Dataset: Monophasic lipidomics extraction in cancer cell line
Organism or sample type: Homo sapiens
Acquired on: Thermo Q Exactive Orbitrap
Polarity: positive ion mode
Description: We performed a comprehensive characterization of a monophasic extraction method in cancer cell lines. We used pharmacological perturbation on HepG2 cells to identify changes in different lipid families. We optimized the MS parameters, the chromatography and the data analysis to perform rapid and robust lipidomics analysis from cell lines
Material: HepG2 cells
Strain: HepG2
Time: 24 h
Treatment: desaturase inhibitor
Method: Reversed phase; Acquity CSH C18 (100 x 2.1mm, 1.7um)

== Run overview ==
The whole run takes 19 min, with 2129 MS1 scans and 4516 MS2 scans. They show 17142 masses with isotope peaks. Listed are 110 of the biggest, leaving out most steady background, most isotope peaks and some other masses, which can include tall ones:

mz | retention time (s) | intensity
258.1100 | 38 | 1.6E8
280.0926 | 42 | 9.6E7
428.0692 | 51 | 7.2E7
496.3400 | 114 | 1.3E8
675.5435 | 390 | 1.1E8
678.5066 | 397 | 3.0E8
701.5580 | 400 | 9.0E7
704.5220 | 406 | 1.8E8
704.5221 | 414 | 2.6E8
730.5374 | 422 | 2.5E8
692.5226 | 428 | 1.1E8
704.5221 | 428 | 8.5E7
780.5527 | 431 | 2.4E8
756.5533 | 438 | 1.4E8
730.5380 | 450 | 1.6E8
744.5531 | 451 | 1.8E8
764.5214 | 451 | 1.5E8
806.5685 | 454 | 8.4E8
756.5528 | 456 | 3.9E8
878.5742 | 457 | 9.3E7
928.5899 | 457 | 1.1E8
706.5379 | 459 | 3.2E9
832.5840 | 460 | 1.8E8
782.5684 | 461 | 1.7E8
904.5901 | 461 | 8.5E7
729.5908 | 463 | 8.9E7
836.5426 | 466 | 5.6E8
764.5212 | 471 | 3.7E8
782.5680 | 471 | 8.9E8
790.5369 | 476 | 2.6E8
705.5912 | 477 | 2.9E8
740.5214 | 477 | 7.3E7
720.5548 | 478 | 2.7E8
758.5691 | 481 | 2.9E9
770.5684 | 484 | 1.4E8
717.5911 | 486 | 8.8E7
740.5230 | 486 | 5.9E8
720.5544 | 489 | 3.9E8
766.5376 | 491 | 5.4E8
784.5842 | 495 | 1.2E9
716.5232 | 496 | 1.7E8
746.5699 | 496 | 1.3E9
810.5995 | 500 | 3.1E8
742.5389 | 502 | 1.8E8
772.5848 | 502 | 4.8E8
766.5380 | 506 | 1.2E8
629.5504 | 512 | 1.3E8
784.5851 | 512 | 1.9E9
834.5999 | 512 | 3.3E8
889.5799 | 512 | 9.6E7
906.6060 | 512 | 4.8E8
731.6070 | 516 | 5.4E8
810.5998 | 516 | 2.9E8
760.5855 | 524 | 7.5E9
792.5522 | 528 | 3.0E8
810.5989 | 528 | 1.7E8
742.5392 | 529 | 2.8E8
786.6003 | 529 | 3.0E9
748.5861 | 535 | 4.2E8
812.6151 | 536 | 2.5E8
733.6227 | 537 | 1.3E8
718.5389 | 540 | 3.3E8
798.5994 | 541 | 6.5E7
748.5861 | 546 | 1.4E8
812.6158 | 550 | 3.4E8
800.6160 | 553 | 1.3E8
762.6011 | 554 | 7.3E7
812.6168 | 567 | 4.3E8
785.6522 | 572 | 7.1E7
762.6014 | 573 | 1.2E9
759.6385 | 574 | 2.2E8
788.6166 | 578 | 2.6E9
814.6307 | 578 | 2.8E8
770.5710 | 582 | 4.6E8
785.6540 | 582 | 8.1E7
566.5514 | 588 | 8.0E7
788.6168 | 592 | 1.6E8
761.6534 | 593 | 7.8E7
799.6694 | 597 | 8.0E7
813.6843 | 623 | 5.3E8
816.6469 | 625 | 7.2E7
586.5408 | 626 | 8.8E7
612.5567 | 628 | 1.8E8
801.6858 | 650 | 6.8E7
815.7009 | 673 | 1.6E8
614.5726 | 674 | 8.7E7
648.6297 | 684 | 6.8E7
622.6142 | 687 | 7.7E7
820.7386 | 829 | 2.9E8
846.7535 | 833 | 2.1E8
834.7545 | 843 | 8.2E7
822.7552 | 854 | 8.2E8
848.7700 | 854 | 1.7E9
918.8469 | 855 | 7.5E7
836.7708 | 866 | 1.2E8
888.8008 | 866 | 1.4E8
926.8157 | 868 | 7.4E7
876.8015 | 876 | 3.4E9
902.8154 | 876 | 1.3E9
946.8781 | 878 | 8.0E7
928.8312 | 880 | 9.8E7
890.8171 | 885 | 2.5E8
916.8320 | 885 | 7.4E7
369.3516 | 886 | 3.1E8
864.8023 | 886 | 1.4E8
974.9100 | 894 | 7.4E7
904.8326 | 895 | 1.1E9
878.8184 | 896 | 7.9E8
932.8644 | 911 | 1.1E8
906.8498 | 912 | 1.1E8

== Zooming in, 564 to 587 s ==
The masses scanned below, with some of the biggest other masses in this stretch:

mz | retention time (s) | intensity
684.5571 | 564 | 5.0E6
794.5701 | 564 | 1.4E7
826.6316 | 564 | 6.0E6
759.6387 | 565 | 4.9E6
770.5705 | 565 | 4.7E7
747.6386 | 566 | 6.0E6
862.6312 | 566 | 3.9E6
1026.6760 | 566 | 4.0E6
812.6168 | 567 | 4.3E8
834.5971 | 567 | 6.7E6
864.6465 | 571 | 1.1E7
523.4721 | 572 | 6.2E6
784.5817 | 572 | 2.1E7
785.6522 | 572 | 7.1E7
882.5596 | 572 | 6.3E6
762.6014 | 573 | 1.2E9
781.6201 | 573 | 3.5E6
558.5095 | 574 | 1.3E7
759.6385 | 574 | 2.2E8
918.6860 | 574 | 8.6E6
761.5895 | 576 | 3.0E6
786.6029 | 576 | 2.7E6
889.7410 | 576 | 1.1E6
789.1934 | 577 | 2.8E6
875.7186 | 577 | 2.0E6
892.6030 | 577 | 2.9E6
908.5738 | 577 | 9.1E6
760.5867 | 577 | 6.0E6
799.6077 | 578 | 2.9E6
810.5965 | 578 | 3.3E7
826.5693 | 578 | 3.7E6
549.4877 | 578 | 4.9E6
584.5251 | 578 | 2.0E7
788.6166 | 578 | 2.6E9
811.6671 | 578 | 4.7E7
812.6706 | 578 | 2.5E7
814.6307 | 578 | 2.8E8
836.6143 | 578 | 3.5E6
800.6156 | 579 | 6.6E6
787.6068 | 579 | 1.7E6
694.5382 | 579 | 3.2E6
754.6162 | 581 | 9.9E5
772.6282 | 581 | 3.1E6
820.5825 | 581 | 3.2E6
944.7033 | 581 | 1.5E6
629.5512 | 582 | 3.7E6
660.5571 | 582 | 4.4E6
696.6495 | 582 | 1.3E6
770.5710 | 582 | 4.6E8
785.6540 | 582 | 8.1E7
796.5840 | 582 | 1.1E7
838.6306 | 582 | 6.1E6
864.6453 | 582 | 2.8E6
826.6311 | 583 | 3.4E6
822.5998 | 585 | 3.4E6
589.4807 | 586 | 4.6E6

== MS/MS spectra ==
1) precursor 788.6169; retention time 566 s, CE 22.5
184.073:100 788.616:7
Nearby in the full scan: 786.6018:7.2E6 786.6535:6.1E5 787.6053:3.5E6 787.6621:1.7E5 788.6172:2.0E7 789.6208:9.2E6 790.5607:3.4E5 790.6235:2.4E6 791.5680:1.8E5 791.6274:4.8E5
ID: [M+H]+ of PC 36:1, C44H86NO8P.
Peak formulas, by exact mass: 788.616: precursor | 184.073: C5H15NO4P+

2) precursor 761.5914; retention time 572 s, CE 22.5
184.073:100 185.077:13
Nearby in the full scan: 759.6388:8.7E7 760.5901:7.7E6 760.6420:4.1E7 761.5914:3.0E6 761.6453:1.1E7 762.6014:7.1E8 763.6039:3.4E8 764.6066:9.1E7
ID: Probably PC 34:1, C42H82NO8P, as [M+H]+. The selected precursor is its M+1 isotope peak. The spectrum may be mixed.

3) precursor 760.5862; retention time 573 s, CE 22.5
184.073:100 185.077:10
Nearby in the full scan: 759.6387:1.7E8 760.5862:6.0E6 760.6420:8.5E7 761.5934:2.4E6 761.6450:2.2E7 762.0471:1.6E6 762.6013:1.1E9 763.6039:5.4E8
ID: Probably PC 34:1, C42H82NO8P, as [M+H]+. The spectrum may be mixed.
Peak formulas, by exact mass: 184.073: C5H15NO4P+

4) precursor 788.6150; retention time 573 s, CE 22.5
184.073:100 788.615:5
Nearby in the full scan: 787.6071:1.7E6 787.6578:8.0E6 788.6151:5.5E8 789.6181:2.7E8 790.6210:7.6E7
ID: [M+H]+ of PC 36:1, C44H86NO8P.
Peak formulas, by exact mass: 788.615: precursor | 184.073: C5H15NO4P+

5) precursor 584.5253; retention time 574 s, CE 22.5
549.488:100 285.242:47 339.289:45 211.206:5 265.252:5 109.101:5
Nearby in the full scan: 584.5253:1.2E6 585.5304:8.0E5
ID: Level 3: DG 14:0_18:1 | C35H66O5 | [M+NH4]+.
Peak formulas, by exact mass: 549.488: C35H65O4+ (loss of H2O + NH3) | 339.289: C21H39O3+ | 285.242: C17H33O3+ | 265.252: C18H33O+ | 211.206: C14H27O+ | 109.101: C8H13+

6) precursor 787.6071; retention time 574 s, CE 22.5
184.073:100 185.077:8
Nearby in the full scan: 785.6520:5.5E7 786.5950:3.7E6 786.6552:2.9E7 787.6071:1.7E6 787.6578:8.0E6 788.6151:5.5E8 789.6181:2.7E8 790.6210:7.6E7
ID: Ion formula C44H85NO8P+; adduct and structure open. The selected precursor is its M+1 isotope peak. The spectrum may be mixed.

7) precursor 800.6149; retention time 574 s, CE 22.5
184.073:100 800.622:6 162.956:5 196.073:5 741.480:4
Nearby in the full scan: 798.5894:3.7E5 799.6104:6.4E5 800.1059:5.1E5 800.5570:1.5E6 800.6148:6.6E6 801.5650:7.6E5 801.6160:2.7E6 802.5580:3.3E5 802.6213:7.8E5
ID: Ion formula C45H87NO8P+; adduct and structure open. Class: Glycerophospholipids.
Peak formulas, by exact mass: 800.622: precursor | 196.073: C6H15NO4P+ | 184.073: C5H15NO4P+

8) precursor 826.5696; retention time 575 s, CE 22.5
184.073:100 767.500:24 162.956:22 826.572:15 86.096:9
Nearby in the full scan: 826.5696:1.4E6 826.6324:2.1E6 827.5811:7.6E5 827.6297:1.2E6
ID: Elutes with scan 1, and the two masses fit one molecule, C44H86NO8P, as [M+H]+ there and [M+K]+ here. Probably PC 36:1, C44H86NO8P, as [M+K]+. Another ion of the same compound would help confirm this. The spectrum may be mixed.
Peak formulas, by exact mass: 826.572: precursor | 767.500: C41H77KO8P+ (loss of C3H9N) | 162.956: C2H5KO4P+ | 86.096: C5H12N+

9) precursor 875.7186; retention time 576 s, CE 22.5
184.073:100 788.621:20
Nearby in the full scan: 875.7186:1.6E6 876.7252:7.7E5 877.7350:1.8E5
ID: A weak lead: PC 41:1, C49H96NO8P, [M+NH4]+. This scan alone may not settle the call.
Peak formulas, by exact mass: 184.073: C5H15NO4P+

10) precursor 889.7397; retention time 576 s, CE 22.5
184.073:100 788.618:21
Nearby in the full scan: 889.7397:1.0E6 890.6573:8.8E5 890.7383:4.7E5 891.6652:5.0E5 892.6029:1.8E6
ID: A weak lead: PC 42:1, C50H98NO8P, [M+NH4]+.
Peak formulas, by exact mass: 788.618: C44H87NO8P+ (loss of C6H15N) | 184.073: C5H15NO4P+

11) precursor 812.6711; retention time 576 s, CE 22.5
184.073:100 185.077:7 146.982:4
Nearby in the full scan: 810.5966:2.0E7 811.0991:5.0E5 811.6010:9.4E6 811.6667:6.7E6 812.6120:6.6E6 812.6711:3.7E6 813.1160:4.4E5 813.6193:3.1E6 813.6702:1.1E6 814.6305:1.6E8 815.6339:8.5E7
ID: Probably SM 42:3;O2, C47H91N2O6P, as [M+H]+. The selected precursor is its M+1 isotope peak. The spectrum may be mixed.

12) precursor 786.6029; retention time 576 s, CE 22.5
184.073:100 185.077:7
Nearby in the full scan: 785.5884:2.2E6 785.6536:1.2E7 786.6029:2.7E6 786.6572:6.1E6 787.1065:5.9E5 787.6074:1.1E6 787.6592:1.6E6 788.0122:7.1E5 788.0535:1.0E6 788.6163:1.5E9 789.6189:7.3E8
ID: Ion formula C44H85NO8P+; adduct and structure open. Class: Glycerophospholipids.
Peak formulas, by exact mass: 184.073: C5H15NO4P+

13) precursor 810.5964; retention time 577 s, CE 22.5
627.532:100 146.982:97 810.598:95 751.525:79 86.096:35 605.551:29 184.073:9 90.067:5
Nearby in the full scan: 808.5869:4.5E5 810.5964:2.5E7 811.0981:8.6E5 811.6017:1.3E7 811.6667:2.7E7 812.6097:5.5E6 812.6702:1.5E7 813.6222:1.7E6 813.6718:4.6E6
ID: Elutes with scan 1, and together they fit one molecule, C44H86NO8P, as [M+H]+ there and [M+Na]+ here. [M+Na]+ of PC 36:1, C44H86NO8P. Another ion of the same compound would help confirm this.
Peak formulas, by exact mass: 810.598: precursor | 751.525: C41H77NaO8P+ (loss of C3H9N) | 146.982: C2H5NaO4P+ | 86.096: C5H12N+

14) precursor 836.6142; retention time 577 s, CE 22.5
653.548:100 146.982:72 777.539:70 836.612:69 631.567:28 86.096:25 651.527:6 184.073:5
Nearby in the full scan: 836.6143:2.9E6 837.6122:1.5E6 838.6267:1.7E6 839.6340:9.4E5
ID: Probably PC 38:2, C46H88NO8P, as [M+Na]+. Another ion of the same compound would help confirm this.
Peak formulas, by exact mass: 836.612: precursor | 777.539: C43H79NaO8P+ (loss of C3H9N) | 146.982: C2H5NaO4P+ | 86.096: C5H12N+

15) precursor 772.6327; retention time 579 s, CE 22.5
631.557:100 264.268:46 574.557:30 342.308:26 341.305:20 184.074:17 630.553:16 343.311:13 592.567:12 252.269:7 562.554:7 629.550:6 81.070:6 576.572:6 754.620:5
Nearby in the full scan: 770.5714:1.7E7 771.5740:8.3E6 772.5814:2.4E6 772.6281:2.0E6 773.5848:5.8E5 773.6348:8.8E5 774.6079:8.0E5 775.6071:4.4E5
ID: Low-mass fragments fit 81.070 C6H9+. The spectrum may be mixed.

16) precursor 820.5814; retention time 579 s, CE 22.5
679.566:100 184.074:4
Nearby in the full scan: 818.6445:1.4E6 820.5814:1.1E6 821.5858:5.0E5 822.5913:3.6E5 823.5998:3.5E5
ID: Fragments are those of a phosphatidylethanolamine. Mass fits PE 42:6, C47H82NO8P, as [M+H]+. Only the total of carbons and double bonds is known.
Peak formulas, by exact mass: 679.566: C45H75O4+ (loss of C2H8NO4P)

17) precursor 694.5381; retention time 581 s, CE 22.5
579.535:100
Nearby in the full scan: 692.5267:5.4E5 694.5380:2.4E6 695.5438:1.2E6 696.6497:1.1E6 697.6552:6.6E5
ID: Tentative composition C37H77NO8P+. This scan alone may not settle the call.

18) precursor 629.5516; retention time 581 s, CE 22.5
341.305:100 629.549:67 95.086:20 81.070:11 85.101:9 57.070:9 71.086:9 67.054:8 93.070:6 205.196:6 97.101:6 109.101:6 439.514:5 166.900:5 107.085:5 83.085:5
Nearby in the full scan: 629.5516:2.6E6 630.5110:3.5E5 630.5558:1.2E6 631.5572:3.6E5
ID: Tentative composition C41H73O4+.
Peak formulas, by exact mass: 629.549: precursor | 341.305: C21H41O3+ | 205.196: C15H25+ | 109.101: C8H13+ | 107.085: C8H11+ | 97.101: C7H13+ | 95.086: C7H11+ | 93.070: C7H9+ | 85.101: C6H13+ | 83.085: C6H11+ | 81.070: C6H9+ | 71.086: C5H11+ | 67.054: C5H7+ | 57.070: C4H9+

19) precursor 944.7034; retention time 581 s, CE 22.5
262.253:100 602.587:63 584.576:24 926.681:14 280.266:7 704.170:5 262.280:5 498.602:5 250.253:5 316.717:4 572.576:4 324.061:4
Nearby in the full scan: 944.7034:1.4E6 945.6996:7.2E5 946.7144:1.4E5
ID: A weak lead: Hex2Cer 40:2;O2, C52H97NO13, [M+H]+.
Peak formulas, by exact mass: 602.587: C40H76NO2+ | 584.576: C40H74NO+ | 572.576: C39H74NO+ | 262.253: C18H32N+ | 250.253: C17H32N+

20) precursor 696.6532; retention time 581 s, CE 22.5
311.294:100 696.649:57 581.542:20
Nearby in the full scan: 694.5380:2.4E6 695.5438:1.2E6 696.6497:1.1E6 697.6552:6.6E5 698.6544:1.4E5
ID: [M]+ of C43H86NO5; a weak lead is 2-hydroxyethyl-methyl-bis(2-octadecanoyloxyethyl)azanium, CCCCCCCCCCCCCCCCCC(=O)OCC[N+](C)(CCO)CCOC(=O)CCCCCCCCCCCCCCCCC or something close to it.
Ranked candidates: 2-hydroxyethyl-methyl-bis(2-octadecanoyloxyethyl)azanium, CCCCCCCCCCCCCCCCCC(=O)OCC[N+](C)(CCO)CCOC(=O)CCCCCCCCCCCCCCCCC as [M]+ (0.41) | CCCCCCCCCCCCCCCCCC(=O)OCCN(CCCO)CCOC(=O)CCCCCCCCCCCCCCCCC as [M+H]+ (0.07) | other (0.52)
Peak formulas, by exact mass: 696.649: precursor | 311.294: C20H39O2+

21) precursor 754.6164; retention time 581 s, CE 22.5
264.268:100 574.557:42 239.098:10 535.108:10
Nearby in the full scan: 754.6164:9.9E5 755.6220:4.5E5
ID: Probably HexCer 38:2;O2, C44H83NO8, as [M+H]+.
Peak formulas, by exact mass: 574.557: C38H72NO2+ (loss of C6H12O6) | 264.268: C18H34N+

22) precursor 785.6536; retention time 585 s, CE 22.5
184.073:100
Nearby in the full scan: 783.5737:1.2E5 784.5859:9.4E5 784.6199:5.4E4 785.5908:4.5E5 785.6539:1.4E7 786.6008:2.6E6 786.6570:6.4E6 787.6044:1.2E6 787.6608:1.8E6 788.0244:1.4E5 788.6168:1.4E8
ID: Probably SM 40:2;O2, C45H89N2O6P, as [M+H]+.
Peak formulas, by exact mass: 184.073: C5H15NO4P+

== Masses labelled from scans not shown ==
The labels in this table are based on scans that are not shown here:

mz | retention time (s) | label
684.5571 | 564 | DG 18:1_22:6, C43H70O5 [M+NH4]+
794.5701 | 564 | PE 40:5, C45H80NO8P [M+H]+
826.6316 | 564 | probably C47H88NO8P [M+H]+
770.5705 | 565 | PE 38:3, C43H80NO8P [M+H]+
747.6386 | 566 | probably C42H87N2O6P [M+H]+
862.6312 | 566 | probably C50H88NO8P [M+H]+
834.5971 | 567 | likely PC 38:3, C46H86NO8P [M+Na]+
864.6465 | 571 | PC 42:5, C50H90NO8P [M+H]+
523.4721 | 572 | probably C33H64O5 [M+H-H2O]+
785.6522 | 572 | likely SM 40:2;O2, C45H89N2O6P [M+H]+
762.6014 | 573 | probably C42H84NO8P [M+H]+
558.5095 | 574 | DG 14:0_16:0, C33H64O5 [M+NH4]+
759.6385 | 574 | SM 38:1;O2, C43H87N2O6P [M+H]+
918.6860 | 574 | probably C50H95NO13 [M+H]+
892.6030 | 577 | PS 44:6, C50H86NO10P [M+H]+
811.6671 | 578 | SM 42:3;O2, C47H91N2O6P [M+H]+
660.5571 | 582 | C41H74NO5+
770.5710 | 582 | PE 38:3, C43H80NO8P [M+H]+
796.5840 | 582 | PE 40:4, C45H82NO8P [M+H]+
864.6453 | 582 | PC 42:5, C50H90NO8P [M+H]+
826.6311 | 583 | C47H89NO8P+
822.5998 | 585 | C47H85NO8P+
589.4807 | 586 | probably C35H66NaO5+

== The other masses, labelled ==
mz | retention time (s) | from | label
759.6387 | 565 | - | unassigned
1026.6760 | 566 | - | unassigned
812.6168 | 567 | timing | probably [M+H]+ of the molecule that gives 834.5971 (likely PC 38:3)
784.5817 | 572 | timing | probably [M+Na]+ of the molecule that gives 762.6014 (C42H84NO8P)
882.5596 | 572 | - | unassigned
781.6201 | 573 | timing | probably [M+Na]+ of the molecule that gives 759.6385 (SM 38:1;O2)
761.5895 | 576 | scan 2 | perhaps an isotope peak of C42H83NO8P+
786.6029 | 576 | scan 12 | C44H85NO8P+
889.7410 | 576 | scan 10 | tentatively PC 42:1, C50H98NO8P [M+NH4]+
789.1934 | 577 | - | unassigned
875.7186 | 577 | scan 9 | tentatively PC 41:1, C49H96NO8P [M+NH4]+
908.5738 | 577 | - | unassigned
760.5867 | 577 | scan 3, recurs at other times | likely PC 34:1, C42H82NO8P [M+H]+ (the spectrum may be mixed) (perhaps background, or a peak's tail)
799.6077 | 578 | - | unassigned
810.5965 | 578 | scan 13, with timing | probably [M+Na]+ of the molecule that gives 788.6166 (PC 36:1)
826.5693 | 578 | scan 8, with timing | probably [M+K]+ of the molecule that gives 788.6166 (PC 36:1)
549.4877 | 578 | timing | probably [M+H-H2O]+ of the molecule that gives 584.5251 (DG 14:0_18:1)
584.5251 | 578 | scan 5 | DG 14:0_18:1, C35H66O5 [M+NH4]+
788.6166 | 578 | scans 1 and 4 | PC 36:1, C44H86NO8P [M+H]+
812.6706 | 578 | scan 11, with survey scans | probably an isotope peak of 811.6671
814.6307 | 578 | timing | probably [M+H]+ of the molecule that gives 836.6143 (likely PC 38:2)
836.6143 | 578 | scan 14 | likely PC 38:2, C46H88NO8P [M+Na]+
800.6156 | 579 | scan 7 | C45H87NO8P+
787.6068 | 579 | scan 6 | perhaps an isotope peak of C44H85NO8P+
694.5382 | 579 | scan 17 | tentatively C37H77NO8P+
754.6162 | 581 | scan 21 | likely HexCer 38:2;O2, C44H83NO8 [M+H]+
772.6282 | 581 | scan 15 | unassigned
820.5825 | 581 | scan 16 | PE 42:6, C47H82NO8P [M+H]+
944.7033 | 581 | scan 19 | tentatively Hex2Cer 40:2;O2, C52H97NO13 [M+H]+
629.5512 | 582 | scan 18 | tentatively C41H73O4+
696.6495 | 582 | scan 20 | tentatively 2-hydroxyethyl-methyl-bis(2-octadecanoyloxyethyl)azanium or an isomer, C43H86NO5 [M]+, usually a lab contaminant
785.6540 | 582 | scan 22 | likely SM 40:2;O2, C45H89N2O6P [M+H]+
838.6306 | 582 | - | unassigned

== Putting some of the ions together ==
- At 567 s, 2 masses probably come from one molecule, likely PC 38:3 (C46H86NO8P): 834.5971 [M+Na]+ and 812.6168 [M+H]+.
- At 573 s, 2 masses probably come from one molecule, C42H84NO8P: 762.6014 [M+H]+ and 784.5817 [M+Na]+.
- At 574 s, 2 masses probably come from one molecule, SM 38:1;O2 (C43H87N2O6P): 759.6385 [M+H]+ and 781.6201 [M+Na]+.
- At 578 s, 3 masses probably come from one molecule, PC 36:1 (C44H86NO8P): 788.6166 [M+H]+, 810.5965 [M+Na]+ and 826.5693 [M+K]+.
- At 578 s, 2 masses probably come from one molecule, DG 14:0_18:1 (C35H66O5): 584.5251 [M+NH4]+ and 549.4877 [M+H-H2O]+.
- At 578 s, 2 masses probably come from one molecule, likely PC 38:2 (C46H88NO8P): 836.6143 [M+Na]+ and 814.6307 [M+H]+.